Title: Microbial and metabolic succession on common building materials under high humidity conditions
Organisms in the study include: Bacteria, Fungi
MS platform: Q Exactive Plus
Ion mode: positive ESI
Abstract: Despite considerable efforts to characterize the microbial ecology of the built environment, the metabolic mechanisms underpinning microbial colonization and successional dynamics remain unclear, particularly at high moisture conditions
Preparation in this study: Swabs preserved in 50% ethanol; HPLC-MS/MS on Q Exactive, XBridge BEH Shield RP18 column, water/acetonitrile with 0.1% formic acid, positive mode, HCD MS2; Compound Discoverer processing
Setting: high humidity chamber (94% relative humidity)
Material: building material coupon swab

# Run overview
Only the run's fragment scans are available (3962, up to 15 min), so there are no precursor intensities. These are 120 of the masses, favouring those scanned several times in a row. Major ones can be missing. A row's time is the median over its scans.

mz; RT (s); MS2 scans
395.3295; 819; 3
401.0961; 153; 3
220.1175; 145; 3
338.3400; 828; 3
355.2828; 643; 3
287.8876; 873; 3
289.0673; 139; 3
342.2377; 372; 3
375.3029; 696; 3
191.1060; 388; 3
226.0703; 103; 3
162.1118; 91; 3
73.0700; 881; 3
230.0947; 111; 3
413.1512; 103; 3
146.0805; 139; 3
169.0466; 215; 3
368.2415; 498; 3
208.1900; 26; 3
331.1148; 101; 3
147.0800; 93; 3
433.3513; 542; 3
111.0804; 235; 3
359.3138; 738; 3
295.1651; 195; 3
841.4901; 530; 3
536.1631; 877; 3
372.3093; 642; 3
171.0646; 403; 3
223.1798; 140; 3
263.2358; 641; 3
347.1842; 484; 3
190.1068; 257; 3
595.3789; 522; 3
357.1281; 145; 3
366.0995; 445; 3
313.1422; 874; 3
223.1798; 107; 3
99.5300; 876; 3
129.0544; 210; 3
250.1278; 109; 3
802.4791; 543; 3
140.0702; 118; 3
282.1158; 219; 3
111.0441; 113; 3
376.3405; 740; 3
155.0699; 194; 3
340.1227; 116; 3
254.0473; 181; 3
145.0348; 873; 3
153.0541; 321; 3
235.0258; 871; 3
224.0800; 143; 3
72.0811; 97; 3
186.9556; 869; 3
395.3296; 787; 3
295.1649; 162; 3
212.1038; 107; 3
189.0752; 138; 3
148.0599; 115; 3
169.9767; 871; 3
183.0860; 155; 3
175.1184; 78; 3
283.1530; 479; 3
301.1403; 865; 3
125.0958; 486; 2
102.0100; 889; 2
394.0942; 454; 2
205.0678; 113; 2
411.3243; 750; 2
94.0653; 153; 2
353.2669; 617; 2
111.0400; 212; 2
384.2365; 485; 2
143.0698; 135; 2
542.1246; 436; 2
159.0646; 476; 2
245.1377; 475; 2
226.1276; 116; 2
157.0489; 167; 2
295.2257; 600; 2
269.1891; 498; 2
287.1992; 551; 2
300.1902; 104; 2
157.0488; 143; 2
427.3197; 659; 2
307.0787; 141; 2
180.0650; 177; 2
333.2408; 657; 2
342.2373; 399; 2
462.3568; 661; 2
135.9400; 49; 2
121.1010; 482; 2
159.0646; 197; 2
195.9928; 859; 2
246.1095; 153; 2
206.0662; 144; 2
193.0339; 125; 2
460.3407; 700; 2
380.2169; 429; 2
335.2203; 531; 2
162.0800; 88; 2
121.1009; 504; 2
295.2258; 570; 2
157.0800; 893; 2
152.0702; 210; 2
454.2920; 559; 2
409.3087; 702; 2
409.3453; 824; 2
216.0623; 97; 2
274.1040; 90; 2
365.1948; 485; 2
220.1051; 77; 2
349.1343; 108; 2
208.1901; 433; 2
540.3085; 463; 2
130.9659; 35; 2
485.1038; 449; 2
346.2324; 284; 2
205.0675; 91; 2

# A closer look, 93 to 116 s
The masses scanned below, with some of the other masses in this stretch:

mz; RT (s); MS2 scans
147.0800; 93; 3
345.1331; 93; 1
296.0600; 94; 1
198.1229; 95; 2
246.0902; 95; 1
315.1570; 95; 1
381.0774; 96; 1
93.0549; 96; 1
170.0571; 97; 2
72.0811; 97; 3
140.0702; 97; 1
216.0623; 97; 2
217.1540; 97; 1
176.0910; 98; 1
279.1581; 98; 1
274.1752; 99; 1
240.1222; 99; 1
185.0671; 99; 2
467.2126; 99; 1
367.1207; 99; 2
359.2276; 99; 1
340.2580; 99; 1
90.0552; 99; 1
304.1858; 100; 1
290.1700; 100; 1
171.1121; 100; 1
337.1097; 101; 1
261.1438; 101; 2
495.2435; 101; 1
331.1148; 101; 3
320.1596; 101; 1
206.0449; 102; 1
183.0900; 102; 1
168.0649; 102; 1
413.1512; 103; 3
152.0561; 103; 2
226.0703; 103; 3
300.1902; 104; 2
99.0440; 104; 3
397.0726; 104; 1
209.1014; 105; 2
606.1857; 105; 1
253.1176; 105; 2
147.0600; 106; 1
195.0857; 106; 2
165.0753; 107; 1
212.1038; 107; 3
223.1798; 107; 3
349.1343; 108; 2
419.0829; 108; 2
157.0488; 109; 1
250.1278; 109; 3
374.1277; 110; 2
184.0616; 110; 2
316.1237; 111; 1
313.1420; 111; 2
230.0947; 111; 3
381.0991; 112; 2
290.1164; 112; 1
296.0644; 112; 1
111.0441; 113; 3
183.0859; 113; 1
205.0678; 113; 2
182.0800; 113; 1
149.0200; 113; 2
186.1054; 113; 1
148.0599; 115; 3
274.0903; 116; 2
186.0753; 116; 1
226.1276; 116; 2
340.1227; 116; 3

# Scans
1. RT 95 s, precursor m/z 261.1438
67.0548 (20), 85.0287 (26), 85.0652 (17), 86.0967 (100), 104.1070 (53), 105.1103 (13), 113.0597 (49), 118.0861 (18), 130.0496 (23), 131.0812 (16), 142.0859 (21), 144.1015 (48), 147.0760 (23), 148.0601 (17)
Ion formula C11H21N2O5+; adduct and structure open.
Peaks: m/z 148.0601 C5H10NO4+ loss of C6H11NO | m/z 147.0760 C5H11N2O3+ loss of C6H10O2 | m/z 144.1015 C7H14NO2+ loss of C4H7NO3 | m/z 142.0859 C7H12NO2+ loss of C4H9NO3 | m/z 131.0812 C5H11N2O2+ loss of C6H10O3 | m/z 130.0496 C5H8NO3+ loss of C6H13NO2 | m/z 118.0861 C5H12NO2+ loss of C6H9NO3 | m/z 113.0597 C6H9O2+ loss of C5H12N2O3 | m/z 104.1070 C5H14NO+ loss of C6H7NO4 | m/z 86.0967 C5H12N+ loss of C6H9NO5 | m/z 85.0652 C5H9O+ loss of C6H12N2O4 | m/z 85.0287 C4H5O2+ loss of C7H16N2O3 | m/z 67.0548 C5H7+ loss of C6H14N2O5

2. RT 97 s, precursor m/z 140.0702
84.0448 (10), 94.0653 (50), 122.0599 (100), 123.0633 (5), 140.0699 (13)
Ion formula C7H10NO2+; adduct and structure open.
Peaks: m/z 140.0699 C7H10NO2+ precursor | m/z 122.0599 C7H8NO+ loss of H2O | m/z 94.0653 C6H8N+ loss of CH2O2 | m/z 84.0448 C4H6NO+ loss of C3H4O

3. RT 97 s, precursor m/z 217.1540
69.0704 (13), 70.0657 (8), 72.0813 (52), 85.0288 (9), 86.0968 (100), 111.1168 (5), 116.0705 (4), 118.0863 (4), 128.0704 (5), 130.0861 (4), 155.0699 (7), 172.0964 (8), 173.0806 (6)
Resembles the [M+H]+ spectrum of H-Leu-Ile-OH (CCC(C)C(NC(=O)C(N)CC(C)C)C(=O)O, m/z 245.1860); the precursor differs by -C2H4. Likely C10H20N2O3, observed as [M+H]+. The link is tentative.
Peaks: m/z 118.0863 C5H12NO2+ loss of C5H9NO | m/z 116.0705 C5H10NO2+ loss of C5H11NO | m/z 86.0968 C5H12N+ loss of C5H9NO3 | m/z 72.0813 C4H10N+ loss of C6H11NO3 | m/z 70.0657 C4H8N+ loss of C6H13NO3 | m/z 69.0704 C5H9+ loss of C5H12N2O3

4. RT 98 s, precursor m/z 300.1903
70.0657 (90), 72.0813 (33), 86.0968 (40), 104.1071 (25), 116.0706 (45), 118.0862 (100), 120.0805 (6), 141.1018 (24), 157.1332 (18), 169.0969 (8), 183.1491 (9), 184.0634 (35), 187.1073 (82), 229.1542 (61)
C14H26N3O4+; most likely C14H25N3O4 as [M+H]+. No structure assigned.
Peaks: m/z 229.1542 C11H21N2O3+ loss of C3H5NO | m/z 187.1073 C8H15N2O3+ loss of C6H11NO | m/z 183.1491 C10H19N2O+ loss of C4H7NO3 | m/z 169.0969 C8H13N2O2+ loss of C6H13NO2 | m/z 157.1332 C8H17N2O+ loss of C6H9NO3 | m/z 141.1018 C7H13N2O+ loss of C7H13NO3 | m/z 120.0805 C8H10N+ loss of C6H16N2O4 | m/z 118.0862 C5H12NO2+ loss of C9H14N2O2 | m/z 116.0706 C5H10NO2+ loss of C9H16N2O2 | m/z 104.1071 C5H14NO+ loss of C9H12N2O3 | m/z 86.0968 C5H12N+ | m/z 72.0813 C4H10N+ | m/z 70.0657 C4H8N+

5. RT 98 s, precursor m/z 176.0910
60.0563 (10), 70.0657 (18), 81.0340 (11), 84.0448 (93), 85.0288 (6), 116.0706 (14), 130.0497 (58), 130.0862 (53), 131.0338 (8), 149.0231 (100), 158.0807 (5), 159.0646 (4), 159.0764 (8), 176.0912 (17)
Ion formula C7H14NO4+; adduct and structure open.
Peaks: m/z 176.0912 C7H14NO4+ precursor | m/z 159.0646 C7H11O4+ loss of NH3 | m/z 158.0807 C7H12NO3+ loss of H2O | m/z 131.0338 C5H7O4+ loss of C2H7N | m/z 130.0862 C6H12NO2+ loss of CH2O2 | m/z 130.0497 C5H8NO3+ loss of C2H6O | m/z 116.0706 C5H10NO2+ loss of C2H4O2 | m/z 85.0288 C4H5O2+ loss of C3H9NO2 | m/z 84.0448 C4H6NO+ loss of C3H8O3 | m/z 81.0340 C5H5O+ | m/z 70.0657 C4H8N+ loss of C3H6O4

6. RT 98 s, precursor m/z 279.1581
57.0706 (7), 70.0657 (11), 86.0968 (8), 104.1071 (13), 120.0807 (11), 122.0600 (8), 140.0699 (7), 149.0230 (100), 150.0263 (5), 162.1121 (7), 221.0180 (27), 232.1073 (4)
Small ions: 120.0807 C8H10N+, 104.1071 C5H14NO+, 86.0968 C5H12N+, 70.0657 C4H8N+.

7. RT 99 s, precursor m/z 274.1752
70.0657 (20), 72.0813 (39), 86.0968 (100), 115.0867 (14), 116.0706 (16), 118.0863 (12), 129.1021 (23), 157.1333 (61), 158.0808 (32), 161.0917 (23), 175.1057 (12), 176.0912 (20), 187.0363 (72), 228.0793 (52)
Tentative composition C12H24N3O4+.
Peaks: m/z 176.0912 C7H14NO4+ loss of C5H10N2 | m/z 161.0917 C6H13N2O3+ loss of C6H11NO | m/z 158.0808 C7H12NO3+ loss of C5H12N2O | m/z 157.1333 C8H17N2O+ loss of C4H7NO3 | m/z 129.1021 C6H13N2O+ loss of C6H11NO3 | m/z 118.0863 C5H12NO2+ loss of C7H12N2O2 | m/z 116.0706 C5H10NO2+ loss of C7H14N2O2 | m/z 115.0867 C5H11N2O+ loss of C7H13NO3 | m/z 86.0968 C5H12N+ loss of C7H12N2O4 | m/z 72.0813 C4H10N+ | m/z 70.0657 C4H8N+
Ranked candidates for C12H23N3O4 [M+H]+: 0.14 Leu-Ala-Ala, CC(C)CC(N)C(=O)NC(C)C(=O)NC(C)C(=O)O | 0.09 Ile-Ala-Ala, CCC(C)C(N)C(=O)NC(C)C(=O)NC(C)C(=O)O | 0.07 Ala-Ala-Ile, CCC(C)C(NC(=O)C(C)NC(=O)C(C)N)C(=O)O | 0.06 Ala-Ile-Ala, CCC(C)C(NC(=O)C(C)N)C(=O)NC(C)C(=O)O | 0.64 not listed

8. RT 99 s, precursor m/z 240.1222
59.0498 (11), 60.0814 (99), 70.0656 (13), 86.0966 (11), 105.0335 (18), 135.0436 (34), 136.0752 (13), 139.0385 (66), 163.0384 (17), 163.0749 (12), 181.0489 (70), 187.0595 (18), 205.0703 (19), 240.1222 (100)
Ion formula C12H18NO4+; adduct and structure open.
Peaks: m/z 240.1222 C12H18NO4+ precursor | m/z 181.0489 C9H9O4+ loss of C3H9N | m/z 163.0749 C10H11O2+ loss of C2H7NO2 | m/z 163.0384 C9H7O3+ | m/z 139.0385 C7H7O3+ loss of C5H11NO | m/z 136.0752 C8H10NO+ loss of C4H8O3 | m/z 135.0436 C8H7O2+ loss of C4H11NO2 | m/z 105.0335 C7H5O+ loss of C5H13NO3 | m/z 86.0966 C5H12N+ loss of C7H6O4 | m/z 70.0656 C4H8N+ loss of C8H10O4 | m/z 60.0814 C3H10N+ loss of C9H8O4 | m/z 59.0498 C3H7O+ loss of C9H11NO3
Ranked candidates for C12H17NO4 [M]+: 0.40 3-(3,4-dihydroxyphenyl)-2-(trimethylazaniumyl)propanoate, C[N+](C)(C)C(Cc1ccc(O)c(O)c1)C(=O)[O-] | 0.60 not listed

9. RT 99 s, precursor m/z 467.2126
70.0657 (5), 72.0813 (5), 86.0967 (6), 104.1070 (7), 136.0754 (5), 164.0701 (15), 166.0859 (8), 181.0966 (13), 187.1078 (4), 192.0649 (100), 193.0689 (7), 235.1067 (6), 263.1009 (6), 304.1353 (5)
Small ions: 136.0754 C8H10NO+, 104.1070 C5H14NO+, 86.0967 C5H12N+.

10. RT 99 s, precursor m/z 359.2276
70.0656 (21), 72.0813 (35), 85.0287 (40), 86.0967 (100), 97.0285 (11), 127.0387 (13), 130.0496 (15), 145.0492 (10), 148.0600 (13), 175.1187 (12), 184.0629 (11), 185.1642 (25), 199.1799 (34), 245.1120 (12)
C16H31N4O5+; most likely C16H30N4O5 as [M+H]+. No structure assigned.
Peaks: m/z 245.1120 C10H17N2O5+ loss of C6H14N2 | m/z 199.1799 C11H23N2O+ loss of C5H8N2O4 | m/z 185.1642 C10H21N2O+ loss of C6H10N2O4 | m/z 184.0629 C11H8N2O+• | m/z 175.1187 C6H15N4O2+ loss of C10H16O3 | m/z 148.0600 C5H10NO4+ | m/z 145.0492 C6H9O4+ | m/z 130.0496 C5H8NO3+ | m/z 127.0387 C6H7O3+ | m/z 97.0285 C5H5O2+ | m/z 86.0967 C5H12N+ | m/z 85.0287 C4H5O2+ | m/z 72.0813 C4H10N+ | m/z 70.0656 C4H8N+
Ranked candidates for C16H30N4O5 [M+H]+: 0.09 Leu-Val-Gln, CC(C)CC(N)C(=O)NC(C(=O)NC(CCC(N)=O)C(=O)O)C(C)C | 0.07 Val-Leu-Gln, CC(C)CC(NC(=O)C(N)C(C)C)C(=O)NC(CCC(N)=O)C(=O)O | 0.06 Val-Ile-Gln, CCC(C)C(NC(=O)C(N)C(C)C)C(=O)NC(CCC(N)=O)C(=O)O | 0.05 Ile-Val-Gln, CCC(C)C(N)C(=O)NC(C(=O)NC(CCC(N)=O)C(=O)O)C(C)C | 0.73 not listed

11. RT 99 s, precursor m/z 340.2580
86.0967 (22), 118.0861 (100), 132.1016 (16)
Tentative composition C18H34N3O3+.
Peaks: m/z 132.1016 C6H14NO2+ | m/z 118.0861 C5H12NO2+ | m/z 86.0967 C5H12N+

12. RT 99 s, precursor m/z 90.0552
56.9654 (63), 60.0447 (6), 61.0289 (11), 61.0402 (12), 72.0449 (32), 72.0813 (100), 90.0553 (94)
C3H8NO2+; most likely C3H7NO2 as [M+H]+. No structure assigned.

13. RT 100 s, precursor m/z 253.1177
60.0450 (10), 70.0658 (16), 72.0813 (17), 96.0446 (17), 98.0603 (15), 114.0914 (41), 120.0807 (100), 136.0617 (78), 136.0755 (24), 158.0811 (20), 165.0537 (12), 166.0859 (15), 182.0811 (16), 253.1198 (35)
Tentatively Ser-phe, NC(CO)C(=O)NC(Cc1ccccc1)C(=O)O or a related isomer (C12H16N2O4, [M+H]+).
Peaks: m/z 253.1198 C12H17N2O4+ precursor | m/z 182.0811 C9H12NO3+ loss of C3H5NO | m/z 166.0859 C9H12NO2+ loss of C3H5NO2 | m/z 165.0537 C9H9O3+ loss of C3H8N2O | m/z 158.0811 C7H12NO3+ loss of C5H5NO | m/z 136.0755 C8H10NO+ loss of C4H7NO3 | m/z 120.0807 C8H10N+ loss of C4H7NO4 | m/z 114.0914 C6H12NO+ loss of C6H5NO3 | m/z 98.0603 C5H8NO+ loss of C7H9NO3 | m/z 96.0446 C5H6NO+ loss of C7H11NO3 | m/z 72.0813 C4H10N+ loss of C8H7NO4 | m/z 70.0658 C4H8N+ loss of C8H9NO4 | m/z 60.0450 C2H6NO+ loss of C10H11NO3

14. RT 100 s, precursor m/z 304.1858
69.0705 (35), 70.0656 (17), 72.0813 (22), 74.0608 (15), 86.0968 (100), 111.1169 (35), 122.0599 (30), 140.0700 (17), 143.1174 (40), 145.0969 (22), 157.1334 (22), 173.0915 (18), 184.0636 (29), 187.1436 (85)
Tentative composition C13H26N3O5+.
Peaks: m/z 187.1436 C9H19N2O2+ loss of C4H7NO3 | m/z 173.0915 C7H13N2O3+ loss of C6H13NO2 | m/z 157.1334 C8H17N2O+ loss of C5H9NO4 | m/z 145.0969 C6H13N2O2+ loss of C7H13NO3 | m/z 143.1174 C7H15N2O+ loss of C6H11NO4 | m/z 140.0700 C7H10NO2+ loss of C6H16N2O3 | m/z 122.0599 C7H8NO+ | m/z 111.1169 C8H15+ loss of C5H11N3O5 | m/z 86.0968 C5H12N+ | m/z 74.0608 C3H8NO+ | m/z 72.0813 C4H10N+ | m/z 70.0656 C4H8N+ | m/z 69.0705 C5H9+
Ranked candidates for C13H25N3O5 [M+H]+: 0.15 Thr-Ala-Ile, CCC(C)C(NC(=O)C(C)NC(=O)C(N)C(C)O)C(=O)O | 0.05 Leu-Thr-Ala, CC(C)CC(N)C(=O)NC(C(=O)NC(C)C(=O)O)C(C)O | 0.05 Ile-Thr-Ala, CCC(C)C(N)C(=O)NC(C(=O)NC(C)C(=O)O)C(C)O | 0.04 Thr-Ile-Ala, CCC(C)C(NC(=O)C(N)C(C)O)C(=O)NC(C)C(=O)O | 0.04 Leu-Ala-Thr, CC(C)CC(N)C(=O)NC(C)C(=O)NC(C(=O)O)C(C)O | 0.67 not listed

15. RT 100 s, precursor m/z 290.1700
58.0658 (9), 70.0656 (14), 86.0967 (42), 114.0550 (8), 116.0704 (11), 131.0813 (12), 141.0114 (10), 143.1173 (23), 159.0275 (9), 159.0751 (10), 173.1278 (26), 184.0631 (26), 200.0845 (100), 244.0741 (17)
C12H24N3O5+; most likely C12H23N3O5 as [M+H]+. No structure assigned. Some main peaks are unassigned, so the spectrum may be mixed.

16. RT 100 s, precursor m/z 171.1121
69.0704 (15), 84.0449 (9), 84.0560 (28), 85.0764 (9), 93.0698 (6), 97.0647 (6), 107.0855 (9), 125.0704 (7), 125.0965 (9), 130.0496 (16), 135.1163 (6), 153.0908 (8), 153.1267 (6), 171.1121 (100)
Tentative composition C8H15N2O2+.
Peaks: m/z 171.1121 C8H15N2O2+ precursor | m/z 125.0704 C6H9N2O+ loss of C2H6O | m/z 97.0647 C6H9O+ loss of C2H6N2O | m/z 93.0698 C7H9+ loss of CH6N2O2 | m/z 85.0764 C4H9N2+ loss of C4H6O2 | m/z 84.0449 C4H6NO+ loss of C4H9NO | m/z 69.0704 C5H9+ loss of C3H6N2O2

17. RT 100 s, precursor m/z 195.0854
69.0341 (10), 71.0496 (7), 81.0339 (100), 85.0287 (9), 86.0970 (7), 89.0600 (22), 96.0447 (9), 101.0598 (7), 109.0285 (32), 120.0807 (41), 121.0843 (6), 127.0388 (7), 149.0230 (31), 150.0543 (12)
Small ions: 101.0598 C5H9O2+, 96.0447 C5H6NO+, 89.0600 C4H9O2+, 81.0339 C5H5O+, 71.0496 C4H7O+, 69.0341 C4H5O+.

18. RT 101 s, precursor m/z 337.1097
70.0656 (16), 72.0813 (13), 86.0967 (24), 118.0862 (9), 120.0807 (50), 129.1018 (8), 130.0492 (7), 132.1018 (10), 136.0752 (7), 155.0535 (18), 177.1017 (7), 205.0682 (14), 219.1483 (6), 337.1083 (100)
Precursor loses C5H8O4 to 205.0682. Small ions: 132.1018 C6H14NO2+, 130.0492 C5H8NO3+, 120.0807 C8H10N+, 118.0862 C5H12NO2+, 86.0967 C5H12N+, 72.0813 C4H10N+, 70.0656 C4H8N+.

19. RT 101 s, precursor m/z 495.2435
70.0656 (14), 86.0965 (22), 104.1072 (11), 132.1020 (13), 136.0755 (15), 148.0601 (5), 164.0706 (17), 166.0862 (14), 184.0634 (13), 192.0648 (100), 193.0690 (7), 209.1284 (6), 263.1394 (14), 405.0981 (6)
Tentatively Ustiloxin D, CCC1(C)Oc2cc(ccc2O)C(O)C(NC)C(O)=NC(C(C)C)C(O)=NC1C(=O)NCC(=O)O (C23H34N4O8, [M+H]+).
Peaks: m/z 263.1394 C14H19N2O3+ | m/z 209.1284 C11H17N2O2+ | m/z 192.0648 C10H10NO3+ | m/z 184.0634 C11H8N2O+• | m/z 166.0862 C9H12NO2+ | m/z 164.0706 C9H10NO2+ | m/z 148.0601 C5H10NO4+ | m/z 136.0755 C8H10NO+ | m/z 132.1020 C6H14NO2+ | m/z 104.1072 C5H14NO+ | m/z 86.0965 C5H12N+ | m/z 70.0656 C4H8N+
Ranked candidates for C23H34N4O8 [M+H]+: 0.65 Ustiloxin D, CCC1(C)Oc2cc(ccc2O)C(O)C(NC)C(O)=NC(C(C)C)C(O)=NC1C(=O)NCC(=O)O | 0.35 not listed

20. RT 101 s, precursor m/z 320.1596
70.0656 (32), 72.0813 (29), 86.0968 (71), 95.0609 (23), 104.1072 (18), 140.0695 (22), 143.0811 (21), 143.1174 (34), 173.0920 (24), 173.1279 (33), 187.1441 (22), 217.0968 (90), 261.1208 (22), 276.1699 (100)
Precursor loses CO2 to 276.1699. Ranked ion formulas (unconfirmed): C16H22N3O4+, score 0.54. Top candidate: [M+H]+ of C16H21N3O4. Assuming C16H22N3O4+: assigned product ions: 276.1699 C15H22N3O2+, 217.0968 C12H13N2O2+, 173.1279 C8H17N2O2+, 173.0920 C7H13N2O3+, 143.1174 C7H15N2O+, 143.0811 C6H11N2O2+, 140.0695 C7H10NO2+, 104.1072 C5H14NO+, 95.0609 C5H7N2+, 86.0968 C5H12N+, 72.0813 C4H10N+, 70.0656 C4H8N+.

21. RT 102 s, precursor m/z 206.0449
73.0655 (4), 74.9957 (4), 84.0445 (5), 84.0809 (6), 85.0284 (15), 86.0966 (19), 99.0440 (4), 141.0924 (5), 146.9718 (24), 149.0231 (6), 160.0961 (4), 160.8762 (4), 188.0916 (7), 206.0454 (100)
Tentatively choline sulfate, C[N+](C)(C)CCOS(=O)(=O)[O-] (C5H13NO4S, [M+Na]+). Class: Organic sulfuric acids and derivatives. This scan alone may not settle the call.
Peaks: m/z 206.0454 C5H13NNaO4S+ precursor | m/z 146.9718 C2H4NaO4S+ loss of C3H9N | m/z 99.0440 C5H7O2+ | m/z 86.0966 C5H12N+ loss of HNaO4S | m/z 85.0284 C4H5O2+ | m/z 84.0809 C5H10N+ | m/z 84.0445 C4H6NO+ | m/z 73.0655 C4H9O+ loss of CH4NNaO3S
Ranked candidates for C5H13NO4S [M+Na]+: 0.70 choline sulfate, C[N+](C)(C)CCOS(=O)(=O)[O-] | 0.30 not listed

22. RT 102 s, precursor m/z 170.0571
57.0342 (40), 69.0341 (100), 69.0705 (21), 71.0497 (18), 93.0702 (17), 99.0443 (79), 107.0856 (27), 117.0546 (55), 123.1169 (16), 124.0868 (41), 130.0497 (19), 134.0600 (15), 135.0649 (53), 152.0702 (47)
Tentative composition C6H13KNO2+. This ion alone may not settle the call.

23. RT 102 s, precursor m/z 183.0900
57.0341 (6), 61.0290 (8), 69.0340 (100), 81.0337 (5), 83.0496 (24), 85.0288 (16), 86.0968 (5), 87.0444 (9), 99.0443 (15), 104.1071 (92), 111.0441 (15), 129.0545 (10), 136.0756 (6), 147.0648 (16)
Small ions: 136.0756 C8H10NO+, 129.0545 C6H9O3+, 111.0441 C6H7O2+, 104.1071 C5H14NO+, 61.0290 C2H5O2+.

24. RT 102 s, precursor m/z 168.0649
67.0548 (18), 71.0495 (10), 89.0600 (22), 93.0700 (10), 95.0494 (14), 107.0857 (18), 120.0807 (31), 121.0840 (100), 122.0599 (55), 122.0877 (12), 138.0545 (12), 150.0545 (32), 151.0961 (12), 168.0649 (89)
C8H10NO3+; most likely C8H9NO3 as [M+H]+. No structure assigned.

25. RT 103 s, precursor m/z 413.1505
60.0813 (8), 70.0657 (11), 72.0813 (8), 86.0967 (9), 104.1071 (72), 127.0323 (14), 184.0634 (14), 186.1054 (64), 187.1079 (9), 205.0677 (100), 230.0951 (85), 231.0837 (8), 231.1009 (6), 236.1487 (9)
Small ions: 104.1071 C5H14NO+, 86.0967 C5H12N+, 72.0813 C4H10N+, 70.0657 C4H8N+, 60.0813 C3H10N+.

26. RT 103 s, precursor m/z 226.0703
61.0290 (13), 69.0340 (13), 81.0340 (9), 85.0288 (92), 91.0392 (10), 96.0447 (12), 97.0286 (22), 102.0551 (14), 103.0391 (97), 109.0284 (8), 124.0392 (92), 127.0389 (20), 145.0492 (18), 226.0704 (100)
Ion formula C10H12NO5+; adduct and structure open.
Peaks: m/z 226.0704 C10H12NO5+ precursor | m/z 145.0492 C6H9O4+ loss of C4H3NO | m/z 127.0389 C6H7O3+ loss of C4H5NO2 | m/z 124.0392 C6H6NO2+ loss of C4H6O3 | m/z 109.0284 C6H5O2+ loss of C4H7NO3 | m/z 103.0391 C4H7O3+ loss of C6H5NO2 | m/z 102.0551 C4H8NO2+ loss of C6H4O3 | m/z 97.0286 C5H5O2+ loss of C5H7NO3 | m/z 96.0447 C5H6NO+ loss of C5H6O4 | m/z 91.0392 C3H7O3+ loss of C7H5NO2 | m/z 85.0288 C4H5O2+ loss of C6H7NO3 | m/z 81.0340 C5H5O+ loss of C5H7NO4 | m/z 69.0340 C4H5O+ loss of C6H7NO4 | m/z 61.0290 C2H5O2+ loss of C8H7NO3

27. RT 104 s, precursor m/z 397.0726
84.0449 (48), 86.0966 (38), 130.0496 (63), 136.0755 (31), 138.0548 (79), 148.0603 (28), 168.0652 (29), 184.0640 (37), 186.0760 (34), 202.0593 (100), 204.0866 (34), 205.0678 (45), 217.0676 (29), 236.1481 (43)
Small ions: 138.0548 C7H8NO2+, 136.0755 C8H10NO+, 130.0496 C5H8NO3+, 86.0966 C5H12N+, 84.0449 C4H6NO+.

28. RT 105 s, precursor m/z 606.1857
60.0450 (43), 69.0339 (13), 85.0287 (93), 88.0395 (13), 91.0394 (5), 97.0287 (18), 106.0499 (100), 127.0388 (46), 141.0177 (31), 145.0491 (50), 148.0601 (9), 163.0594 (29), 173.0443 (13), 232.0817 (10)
Ion formula C21H36NO19+; adduct and structure open.
Peaks: m/z 232.0817 C9H14NO6+ | m/z 173.0443 C7H9O5+ | m/z 163.0594 C6H11O5+ | m/z 148.0601 C5H10NO4+ | m/z 145.0491 C6H9O4+ | m/z 141.0177 C6H5O4+ | m/z 127.0388 C6H7O3+ | m/z 106.0499 C3H8NO3+ | m/z 97.0287 C5H5O2+ | m/z 91.0394 C3H7O3+ | m/z 88.0395 C3H6NO2+ | m/z 85.0287 C4H5O2+ | m/z 69.0339 C4H5O+ | m/z 60.0450 C2H6NO+

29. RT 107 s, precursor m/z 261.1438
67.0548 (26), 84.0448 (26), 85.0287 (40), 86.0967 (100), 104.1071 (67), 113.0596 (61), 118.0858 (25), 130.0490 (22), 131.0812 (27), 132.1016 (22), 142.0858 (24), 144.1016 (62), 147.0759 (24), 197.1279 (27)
Ion formula C11H21N2O5+; adduct and structure open.
Peaks: m/z 197.1279 C10H17N2O2+ loss of CH2O2 + H2O | m/z 147.0759 C5H11N2O3+ loss of C6H10O2 | m/z 144.1016 C7H14NO2+ loss of C4H7NO3 | m/z 142.0858 C7H12NO2+ loss of C4H9NO3 | m/z 132.1016 C6H14NO2+ loss of C5H7NO3 | m/z 131.0812 C5H11N2O2+ loss of C6H10O3 | m/z 130.0490 C5H8NO3+ loss of C6H13NO2 | m/z 118.0858 C5H12NO2+ loss of C6H9NO3 | m/z 113.0596 C6H9O2+ loss of C5H12N2O3 | m/z 104.1071 C5H14NO+ loss of C6H7NO4 | m/z 86.0967 C5H12N+ loss of C6H9NO5 | m/z 85.0287 C4H5O2+ loss of C7H16N2O3 | m/z 84.0448 C4H6NO+ loss of C7H15NO4 | m/z 67.0548 C5H7+ loss of C6H14N2O5

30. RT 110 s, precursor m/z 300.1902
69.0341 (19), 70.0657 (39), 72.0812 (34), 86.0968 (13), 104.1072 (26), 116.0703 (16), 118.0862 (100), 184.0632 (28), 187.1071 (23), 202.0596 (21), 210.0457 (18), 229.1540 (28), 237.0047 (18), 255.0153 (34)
C14H26N3O4+; most likely C14H25N3O4 as [M+H]+. No structure assigned.
Peaks: m/z 229.1540 C11H21N2O3+ loss of C3H5NO | m/z 187.1071 C8H15N2O3+ loss of C6H11NO | m/z 118.0862 C5H12NO2+ loss of C9H14N2O2 | m/z 116.0703 C5H10NO2+ loss of C9H16N2O2 | m/z 104.1072 C5H14NO+ loss of C9H12N2O3 | m/z 86.0968 C5H12N+ | m/z 72.0812 C4H10N+ | m/z 70.0657 C4H8N+ | m/z 69.0341 C4H5O+

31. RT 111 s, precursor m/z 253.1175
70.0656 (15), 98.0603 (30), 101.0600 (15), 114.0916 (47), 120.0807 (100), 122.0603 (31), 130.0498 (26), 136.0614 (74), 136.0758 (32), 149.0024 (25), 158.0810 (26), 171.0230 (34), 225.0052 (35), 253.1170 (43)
C12H17N2O4+; most likely C12H16N2O4 as [M+H]+. No structure assigned.
Peaks: m/z 253.1170 C12H17N2O4+ precursor | m/z 158.0810 C7H12NO3+ loss of C5H5NO | m/z 136.0758 C8H10NO+ loss of C4H7NO3 | m/z 130.0498 C5H8NO3+ loss of C7H9NO | m/z 122.0603 C7H8NO+ loss of C5H9NO3 | m/z 120.0807 C8H10N+ loss of C4H7NO4 | m/z 114.0916 C6H12NO+ loss of C6H5NO3 | m/z 101.0600 C5H9O2+ loss of C7H8N2O2 | m/z 98.0603 C5H8NO+ loss of C7H9NO3 | m/z 70.0656 C4H8N+ loss of C8H9NO4

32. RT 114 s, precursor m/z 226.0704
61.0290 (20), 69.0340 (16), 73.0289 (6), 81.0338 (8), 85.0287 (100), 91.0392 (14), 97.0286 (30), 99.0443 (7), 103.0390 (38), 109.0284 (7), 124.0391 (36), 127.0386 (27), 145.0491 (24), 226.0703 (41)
Ion formula C10H12NO5+; adduct and structure open.
Peaks: m/z 226.0703 C10H12NO5+ precursor | m/z 145.0491 C6H9O4+ loss of C4H3NO | m/z 127.0386 C6H7O3+ loss of C4H5NO2 | m/z 124.0391 C6H6NO2+ loss of C4H6O3 | m/z 109.0284 C6H5O2+ loss of C4H7NO3 | m/z 103.0390 C4H7O3+ loss of C6H5NO2 | m/z 99.0443 C5H7O2+ loss of C5H5NO3 | m/z 97.0286 C5H5O2+ loss of C5H7NO3 | m/z 91.0392 C3H7O3+ loss of C7H5NO2 | m/z 85.0287 C4H5O2+ loss of C6H7NO3 | m/z 81.0338 C5H5O+ loss of C5H7NO4 | m/z 73.0289 C3H5O2+ loss of C7H7NO3 | m/z 69.0340 C4H5O+ loss of C6H7NO4 | m/z 61.0290 C2H5O2+ loss of C8H7NO3

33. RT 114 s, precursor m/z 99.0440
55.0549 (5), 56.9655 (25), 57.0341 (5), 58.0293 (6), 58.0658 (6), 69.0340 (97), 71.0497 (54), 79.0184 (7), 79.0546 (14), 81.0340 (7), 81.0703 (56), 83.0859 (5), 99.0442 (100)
Tentative composition C5H7O2+. May be an in-source fragment.
Peaks: m/z 99.0442 C5H7O2+ precursor | m/z 81.0340 C5H5O+ loss of H2O | m/z 71.0497 C4H7O+ loss of CO | m/z 69.0340 C4H5O+ loss of CH2O | m/z 57.0341 C3H5O+ loss of C2H2O | m/z 55.0549 C4H7+ loss of CO2

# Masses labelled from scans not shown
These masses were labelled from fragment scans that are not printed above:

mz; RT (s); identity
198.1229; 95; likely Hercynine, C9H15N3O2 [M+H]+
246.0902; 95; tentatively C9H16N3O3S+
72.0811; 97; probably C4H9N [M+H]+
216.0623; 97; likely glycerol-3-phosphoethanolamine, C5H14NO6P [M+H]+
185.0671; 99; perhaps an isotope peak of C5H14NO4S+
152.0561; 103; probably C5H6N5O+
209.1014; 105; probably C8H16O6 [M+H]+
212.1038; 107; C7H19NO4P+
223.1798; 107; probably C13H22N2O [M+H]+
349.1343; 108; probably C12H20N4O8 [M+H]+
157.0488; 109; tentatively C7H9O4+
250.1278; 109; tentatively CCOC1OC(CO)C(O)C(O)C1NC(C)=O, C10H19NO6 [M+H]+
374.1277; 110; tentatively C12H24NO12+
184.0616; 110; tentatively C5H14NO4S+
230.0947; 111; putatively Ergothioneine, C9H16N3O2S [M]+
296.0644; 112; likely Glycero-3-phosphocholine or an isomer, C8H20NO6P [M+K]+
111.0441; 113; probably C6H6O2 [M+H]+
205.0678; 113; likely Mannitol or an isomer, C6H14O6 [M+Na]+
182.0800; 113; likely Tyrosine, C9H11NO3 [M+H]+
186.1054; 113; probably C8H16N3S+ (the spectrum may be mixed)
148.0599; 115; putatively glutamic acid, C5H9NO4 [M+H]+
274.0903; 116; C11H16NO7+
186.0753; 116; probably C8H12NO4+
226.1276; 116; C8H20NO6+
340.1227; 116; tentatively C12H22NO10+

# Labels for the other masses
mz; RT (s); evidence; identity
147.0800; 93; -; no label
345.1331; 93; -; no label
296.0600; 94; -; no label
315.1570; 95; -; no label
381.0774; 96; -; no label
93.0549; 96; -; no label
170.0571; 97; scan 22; tentatively C6H13KNO2+
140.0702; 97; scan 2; C7H10NO2+
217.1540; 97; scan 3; probably C10H20N2O3 [M+H]+
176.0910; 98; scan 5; C7H14NO4+
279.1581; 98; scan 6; no label
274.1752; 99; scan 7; tentatively C12H24N3O4+
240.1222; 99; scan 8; C12H18NO4+
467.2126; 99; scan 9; no label
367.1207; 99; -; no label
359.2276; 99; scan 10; probably C16H30N4O5 [M+H]+
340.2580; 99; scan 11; tentatively C18H34N3O3+
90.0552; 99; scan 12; probably C3H7NO2 [M+H]+
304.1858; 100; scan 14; tentatively C13H26N3O5+
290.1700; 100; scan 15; probably C12H23N3O5 [M+H]+ (the spectrum may be mixed)
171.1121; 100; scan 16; tentatively C8H15N2O2+
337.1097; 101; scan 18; no label
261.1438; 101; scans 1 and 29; C11H21N2O5+
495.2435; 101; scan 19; tentatively Ustiloxin D, C23H34N4O8 [M+H]+
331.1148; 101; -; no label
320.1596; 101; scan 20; no label
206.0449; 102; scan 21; tentatively choline sulfate, C5H13NO4S [M+Na]+
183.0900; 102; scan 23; no label
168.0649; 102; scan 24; probably C8H9NO3 [M+H]+
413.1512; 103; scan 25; no label
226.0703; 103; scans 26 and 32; C10H12NO5+
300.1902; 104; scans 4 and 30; probably C14H25N3O4 [M+H]+
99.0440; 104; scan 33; tentatively C5H7O2+
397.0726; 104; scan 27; no label
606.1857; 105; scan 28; C21H36NO19+
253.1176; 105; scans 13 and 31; tentatively Ser-phe or an isomer, C12H16N2O4 [M+H]+
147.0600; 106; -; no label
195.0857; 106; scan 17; no label
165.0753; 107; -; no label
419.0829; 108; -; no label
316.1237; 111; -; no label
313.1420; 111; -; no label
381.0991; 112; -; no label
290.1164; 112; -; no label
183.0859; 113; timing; probably [M+H]+ of the molecule that gives 205.0678 (likely Mannitol or an isomer)
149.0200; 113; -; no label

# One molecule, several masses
- At 113 s, 2 masses probably come from one molecule, likely Mannitol or an isomer (C6H14O6): 205.0678 [M+Na]+ and 183.0859 [M+H]+.